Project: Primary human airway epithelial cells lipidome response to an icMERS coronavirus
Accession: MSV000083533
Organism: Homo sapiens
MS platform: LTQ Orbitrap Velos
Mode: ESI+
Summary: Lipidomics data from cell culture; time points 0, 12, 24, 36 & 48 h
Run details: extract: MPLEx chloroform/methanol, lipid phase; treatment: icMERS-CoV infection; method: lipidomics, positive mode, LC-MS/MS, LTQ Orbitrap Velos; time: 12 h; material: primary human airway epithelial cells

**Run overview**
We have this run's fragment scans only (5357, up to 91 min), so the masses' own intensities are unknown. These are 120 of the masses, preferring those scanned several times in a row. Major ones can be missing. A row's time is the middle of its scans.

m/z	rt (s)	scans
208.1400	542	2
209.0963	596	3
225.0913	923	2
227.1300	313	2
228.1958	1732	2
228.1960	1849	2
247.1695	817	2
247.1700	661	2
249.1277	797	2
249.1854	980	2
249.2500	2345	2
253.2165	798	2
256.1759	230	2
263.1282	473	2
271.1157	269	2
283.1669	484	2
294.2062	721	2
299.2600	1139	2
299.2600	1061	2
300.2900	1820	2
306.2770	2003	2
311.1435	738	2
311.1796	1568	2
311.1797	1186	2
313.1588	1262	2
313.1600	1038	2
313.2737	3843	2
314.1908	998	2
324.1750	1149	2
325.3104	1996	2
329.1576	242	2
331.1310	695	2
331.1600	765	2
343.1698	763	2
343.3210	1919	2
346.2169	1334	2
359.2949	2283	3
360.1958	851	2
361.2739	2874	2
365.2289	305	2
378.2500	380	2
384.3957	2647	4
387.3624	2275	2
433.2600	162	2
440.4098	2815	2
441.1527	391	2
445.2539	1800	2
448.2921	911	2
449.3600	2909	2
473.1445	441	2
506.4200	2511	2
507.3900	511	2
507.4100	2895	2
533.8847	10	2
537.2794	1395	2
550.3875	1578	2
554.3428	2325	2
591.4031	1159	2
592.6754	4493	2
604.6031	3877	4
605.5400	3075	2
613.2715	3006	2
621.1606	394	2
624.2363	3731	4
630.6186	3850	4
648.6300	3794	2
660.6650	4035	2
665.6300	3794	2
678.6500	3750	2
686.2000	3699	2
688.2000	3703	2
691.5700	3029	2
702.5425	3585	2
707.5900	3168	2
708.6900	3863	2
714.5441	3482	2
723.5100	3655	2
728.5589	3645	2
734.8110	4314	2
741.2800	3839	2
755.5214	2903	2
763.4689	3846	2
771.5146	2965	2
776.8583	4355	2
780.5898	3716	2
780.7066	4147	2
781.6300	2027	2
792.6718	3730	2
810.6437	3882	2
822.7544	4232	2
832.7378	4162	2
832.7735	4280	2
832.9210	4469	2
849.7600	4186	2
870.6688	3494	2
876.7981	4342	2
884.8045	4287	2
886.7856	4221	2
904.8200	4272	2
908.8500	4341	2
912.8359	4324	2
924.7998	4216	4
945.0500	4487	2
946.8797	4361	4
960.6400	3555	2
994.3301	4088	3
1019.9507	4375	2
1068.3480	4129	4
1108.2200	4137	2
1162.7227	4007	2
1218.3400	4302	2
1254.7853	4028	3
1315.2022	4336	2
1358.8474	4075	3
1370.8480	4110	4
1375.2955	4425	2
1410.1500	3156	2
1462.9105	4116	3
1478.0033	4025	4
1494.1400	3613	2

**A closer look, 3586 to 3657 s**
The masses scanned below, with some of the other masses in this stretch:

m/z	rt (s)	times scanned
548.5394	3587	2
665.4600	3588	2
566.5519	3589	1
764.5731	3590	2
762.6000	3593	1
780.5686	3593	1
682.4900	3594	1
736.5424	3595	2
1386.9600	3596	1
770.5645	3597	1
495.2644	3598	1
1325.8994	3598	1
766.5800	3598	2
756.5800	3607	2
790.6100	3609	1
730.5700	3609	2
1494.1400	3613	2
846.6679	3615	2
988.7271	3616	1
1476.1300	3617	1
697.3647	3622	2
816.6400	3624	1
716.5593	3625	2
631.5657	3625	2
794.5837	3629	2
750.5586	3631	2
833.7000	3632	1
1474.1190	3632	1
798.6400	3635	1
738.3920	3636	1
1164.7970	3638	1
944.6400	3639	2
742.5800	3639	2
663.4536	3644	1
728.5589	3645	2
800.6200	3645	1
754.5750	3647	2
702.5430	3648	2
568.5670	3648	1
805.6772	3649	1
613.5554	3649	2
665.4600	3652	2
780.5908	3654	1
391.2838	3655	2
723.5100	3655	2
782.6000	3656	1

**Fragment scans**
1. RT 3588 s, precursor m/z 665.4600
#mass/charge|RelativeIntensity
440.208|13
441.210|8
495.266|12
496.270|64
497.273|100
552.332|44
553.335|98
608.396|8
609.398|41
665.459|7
Tentative composition C42H64O4P+. The selected precursor is its M+2 isotope peak.

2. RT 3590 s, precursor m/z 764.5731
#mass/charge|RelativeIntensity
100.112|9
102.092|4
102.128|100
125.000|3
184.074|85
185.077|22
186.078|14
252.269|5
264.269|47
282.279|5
By mass alone: 102.128 C6H16N+, 100.112 C6H14N+.

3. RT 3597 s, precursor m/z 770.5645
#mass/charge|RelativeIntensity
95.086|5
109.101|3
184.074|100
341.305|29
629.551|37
Ion formula C43H81NO8P+; adduct and structure open. Likely class: Glycerophospholipids.
Peak assignments:
629.551 = C41H73O4+
341.305 = C21H41O3+
184.074 = C5H15NO4P+
95.086 = C7H11+

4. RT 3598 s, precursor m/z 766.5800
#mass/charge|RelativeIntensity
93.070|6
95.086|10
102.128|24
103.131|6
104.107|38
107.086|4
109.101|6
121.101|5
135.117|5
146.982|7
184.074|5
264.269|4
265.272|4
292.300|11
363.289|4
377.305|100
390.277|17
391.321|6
By mass alone: 121.101 C9H13+, 109.101 C8H13+, 104.107 C5H14NO+, 102.128 C6H16N+, 95.086 C7H11+, 93.070 C7H9+. Possible markers: 104.107 (choline).

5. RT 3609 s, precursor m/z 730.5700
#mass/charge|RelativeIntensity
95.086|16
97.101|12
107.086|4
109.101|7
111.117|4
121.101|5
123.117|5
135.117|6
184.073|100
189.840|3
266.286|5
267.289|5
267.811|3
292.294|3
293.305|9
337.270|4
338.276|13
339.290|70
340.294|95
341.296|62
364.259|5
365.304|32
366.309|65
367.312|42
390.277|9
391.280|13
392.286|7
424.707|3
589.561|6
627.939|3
By mass alone: 135.117 C10H15+, 121.101 C9H13+, 109.101 C8H13+, 97.101 C7H13+, 95.086 C7H11+.

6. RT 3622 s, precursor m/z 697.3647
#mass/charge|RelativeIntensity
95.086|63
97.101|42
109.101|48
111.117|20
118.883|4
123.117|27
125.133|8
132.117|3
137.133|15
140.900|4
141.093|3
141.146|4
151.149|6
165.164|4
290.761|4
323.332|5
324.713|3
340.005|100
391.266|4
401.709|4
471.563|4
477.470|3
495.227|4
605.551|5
By mass alone: 151.149 C11H19+, 137.133 C10H17+, 125.133 C9H17+, 123.117 C9H15+, 111.117 C8H15+, 109.101 C8H13+, 97.101 C7H13+, 95.086 C7H11+.

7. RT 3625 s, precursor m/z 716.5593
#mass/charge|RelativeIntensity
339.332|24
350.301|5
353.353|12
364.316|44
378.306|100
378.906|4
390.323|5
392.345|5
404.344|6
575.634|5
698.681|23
Ion formula C40H79NO7P+; adduct and structure open. A better scan would help confirm this.

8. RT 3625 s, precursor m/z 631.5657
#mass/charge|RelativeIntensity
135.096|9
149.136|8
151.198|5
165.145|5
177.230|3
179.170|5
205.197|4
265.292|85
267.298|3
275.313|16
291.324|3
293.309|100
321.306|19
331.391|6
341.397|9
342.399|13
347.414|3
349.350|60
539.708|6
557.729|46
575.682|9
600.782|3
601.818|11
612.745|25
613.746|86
Ion formula C41H75O4+; adduct and structure open. A better scan would help confirm this. Some main peaks are unassigned, so the spectrum may be mixed.

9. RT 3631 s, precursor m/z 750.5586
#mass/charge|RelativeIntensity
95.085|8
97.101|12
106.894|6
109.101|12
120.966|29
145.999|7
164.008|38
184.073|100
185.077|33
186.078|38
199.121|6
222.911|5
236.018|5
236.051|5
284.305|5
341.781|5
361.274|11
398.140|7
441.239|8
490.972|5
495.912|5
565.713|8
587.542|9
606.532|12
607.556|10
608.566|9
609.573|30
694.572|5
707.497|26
By mass alone: 109.101 C8H13+, 97.101 C7H13+, 95.085 C7H11+.

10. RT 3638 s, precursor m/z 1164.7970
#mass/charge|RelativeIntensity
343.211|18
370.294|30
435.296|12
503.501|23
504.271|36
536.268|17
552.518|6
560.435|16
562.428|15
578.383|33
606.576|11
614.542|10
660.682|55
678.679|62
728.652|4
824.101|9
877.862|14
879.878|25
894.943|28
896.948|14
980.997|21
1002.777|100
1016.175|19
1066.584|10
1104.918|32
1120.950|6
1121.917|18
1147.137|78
Tentative composition C58H106N11O13+.

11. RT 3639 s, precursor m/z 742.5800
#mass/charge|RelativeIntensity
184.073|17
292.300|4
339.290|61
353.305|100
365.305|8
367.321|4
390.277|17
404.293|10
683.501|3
Tentative composition C42H81NO7P+.
Peak assignments:
404.293 = C21H43NO4P+
390.277 = C20H41NO4P+
367.321 = C23H43O3+
365.305 = C23H41O3+
353.305 = C22H41O3+
339.290 = C21H39O3+
184.073 = C5H15NO4P+

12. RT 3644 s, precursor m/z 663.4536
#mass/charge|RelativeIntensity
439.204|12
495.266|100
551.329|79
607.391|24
[M+H]+ of C42H63O4P, probably Tris(2,4-di-tert-butylphenyl)phosphate, CC(C)(C)c1ccc(OP(=O)(Oc2ccc(C(C)(C)C)cc2C(C)(C)C)Oc2ccc(C(C)(C)C)cc2C(C)(C)C)c(C(C)(C)C)c1. Likely class: Organic phosphoric acids and derivatives.
Possible structures for C42H63O4P [M+H]+ (probability):
Tris(2,4-di-tert-butylphenyl)phosphate, CC(C)(C)c1ccc(OP(=O)(Oc2ccc(C(C)(C)C)cc2C(C)(C)C)Oc2ccc(C(C)(C)C)cc2C(C)(C)C)c(C(C)(C)C)c1 80%
tris(3,5-ditert-butylphenyl) phosphate, CC(C)(C)c1cc(OP(=O)(Oc2cc(C(C)(C)C)cc(C(C)(C)C)c2)Oc2cc(C(C)(C)C)cc(C(C)(C)C)c2)cc(C(C)(C)C)c1 4%
something else 16%
Peak assignments:
607.391 = C38H56O4P+ loss of C4H8
551.329 = C34H48O4P+
495.266 = C30H40O4P+
439.204 = C26H32O4P+

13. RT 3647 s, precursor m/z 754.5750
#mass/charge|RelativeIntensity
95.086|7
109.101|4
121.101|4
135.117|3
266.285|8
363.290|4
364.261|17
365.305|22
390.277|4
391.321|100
Ion formula C43H81NO7P+; adduct and structure open. Likely class: Glycerophospholipids.
Peak assignments:
391.321 = C25H43O3+
365.305 = C23H41O3+
364.261 = C18H39NO4P+
363.290 = C23H39O3+
266.285 = C18H36N+
95.086 = C7H11+

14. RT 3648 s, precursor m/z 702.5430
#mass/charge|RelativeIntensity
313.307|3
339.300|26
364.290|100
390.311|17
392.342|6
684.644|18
Ion formula C39H77NO7P+; adduct and structure open. Likely class: Glycerophospholipids. A better scan would help confirm this.

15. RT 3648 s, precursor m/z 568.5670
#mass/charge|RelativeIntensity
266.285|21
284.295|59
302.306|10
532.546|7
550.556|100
Lipid Cer 36:0;O2 (C36H73NO3, [M+H]+), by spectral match. Compound class: ceramide.
Peak assignments:
550.556 = C36H72NO2+ loss of H2O
532.546 = C36H70NO+ loss of 2 H2O
302.306 = C18H40NO2+
284.295 = C18H38NO+
266.285 = C18H36N+

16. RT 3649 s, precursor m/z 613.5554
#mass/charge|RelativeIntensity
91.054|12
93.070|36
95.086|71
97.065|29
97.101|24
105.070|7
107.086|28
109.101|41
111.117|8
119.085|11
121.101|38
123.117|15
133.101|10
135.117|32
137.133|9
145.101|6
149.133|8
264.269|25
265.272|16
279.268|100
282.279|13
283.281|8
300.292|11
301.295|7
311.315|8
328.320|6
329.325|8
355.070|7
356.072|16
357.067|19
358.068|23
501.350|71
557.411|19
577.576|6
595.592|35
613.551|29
Tentative composition C41H73O3+. This ion alone may not settle the call.
Peak assignments:
613.551 = C41H73O3+ precursor
279.268 = C19H35O+
149.133 = C11H17+
145.101 = C11H13+
137.133 = C10H17+
135.117 = C10H15+
133.101 = C10H13+
123.117 = C9H15+
121.101 = C9H13+
119.085 = C9H11+
111.117 = C8H15+
109.101 = C8H13+
107.086 = C8H11+
105.070 = C8H9+
97.101 = C7H13+
97.065 = C6H9O+
95.086 = C7H11+
93.070 = C7H9+
91.054 = C7H7+

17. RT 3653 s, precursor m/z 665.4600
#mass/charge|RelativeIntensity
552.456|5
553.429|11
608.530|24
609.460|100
Tentative composition C42H64O4P+. The selected precursor is its M+2 isotope peak.

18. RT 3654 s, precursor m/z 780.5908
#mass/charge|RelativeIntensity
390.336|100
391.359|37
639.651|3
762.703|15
Tentative composition C45H83NO7P+. Likely class: Glycerophospholipids.
Peak assignments:
391.359 = C26H47O2+
390.336 = C25H44NO2+

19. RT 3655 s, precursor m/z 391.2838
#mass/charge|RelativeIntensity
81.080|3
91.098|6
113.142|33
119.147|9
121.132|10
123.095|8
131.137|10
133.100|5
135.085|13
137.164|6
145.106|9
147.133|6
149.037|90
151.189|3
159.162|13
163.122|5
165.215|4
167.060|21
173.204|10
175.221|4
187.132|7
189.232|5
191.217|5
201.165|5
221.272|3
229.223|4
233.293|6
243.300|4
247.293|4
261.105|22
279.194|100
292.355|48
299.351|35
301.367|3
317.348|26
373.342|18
Ion formula C24H39O4+; adduct and structure open. A better scan would help confirm this.

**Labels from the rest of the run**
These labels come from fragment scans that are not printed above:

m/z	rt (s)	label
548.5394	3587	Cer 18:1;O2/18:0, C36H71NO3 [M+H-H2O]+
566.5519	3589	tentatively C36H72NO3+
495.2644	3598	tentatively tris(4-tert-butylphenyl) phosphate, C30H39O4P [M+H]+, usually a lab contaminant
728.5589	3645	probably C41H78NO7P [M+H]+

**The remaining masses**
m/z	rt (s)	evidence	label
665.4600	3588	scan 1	perhaps an isotope peak of C42H64O4P+
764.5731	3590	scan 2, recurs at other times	unknown (perhaps background, or a peak's tail)
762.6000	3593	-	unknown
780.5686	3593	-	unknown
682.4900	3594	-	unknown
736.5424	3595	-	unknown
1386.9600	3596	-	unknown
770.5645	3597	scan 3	C43H81NO8P+
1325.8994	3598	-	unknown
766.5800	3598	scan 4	unknown
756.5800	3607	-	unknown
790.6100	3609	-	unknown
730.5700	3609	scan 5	unknown
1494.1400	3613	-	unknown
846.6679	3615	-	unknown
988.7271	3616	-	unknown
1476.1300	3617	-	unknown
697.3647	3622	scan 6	unknown
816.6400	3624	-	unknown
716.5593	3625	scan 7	probably C40H79NO7P+
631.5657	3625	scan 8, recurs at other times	probably C41H75O4+ (the spectrum may be mixed) (perhaps background, or a peak's tail)
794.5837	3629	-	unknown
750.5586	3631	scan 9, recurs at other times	unknown (perhaps background, or a peak's tail)
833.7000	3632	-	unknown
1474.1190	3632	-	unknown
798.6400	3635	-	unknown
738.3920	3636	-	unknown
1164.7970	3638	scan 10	tentatively C58H106N11O13+
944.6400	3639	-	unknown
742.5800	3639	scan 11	tentatively C42H81NO7P+
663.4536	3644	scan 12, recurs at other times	likely Tris(2,4-di-tert-butylphenyl)phosphate, C42H63O4P [M+H]+, usually a lab contaminant (perhaps background, or a peak's tail)
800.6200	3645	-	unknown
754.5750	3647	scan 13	C43H81NO7P+
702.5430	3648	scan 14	probably C39H77NO7P+
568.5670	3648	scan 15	putatively Cer 36:0;O2, C36H73NO3 [M+H]+
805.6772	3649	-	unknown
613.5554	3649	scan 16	tentatively C41H73O3+
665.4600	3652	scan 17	perhaps an isotope peak of C42H64O4P+
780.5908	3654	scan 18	tentatively C45H83NO7P+
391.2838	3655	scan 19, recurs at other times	probably C24H39O4+ (perhaps background, or a peak's tail)
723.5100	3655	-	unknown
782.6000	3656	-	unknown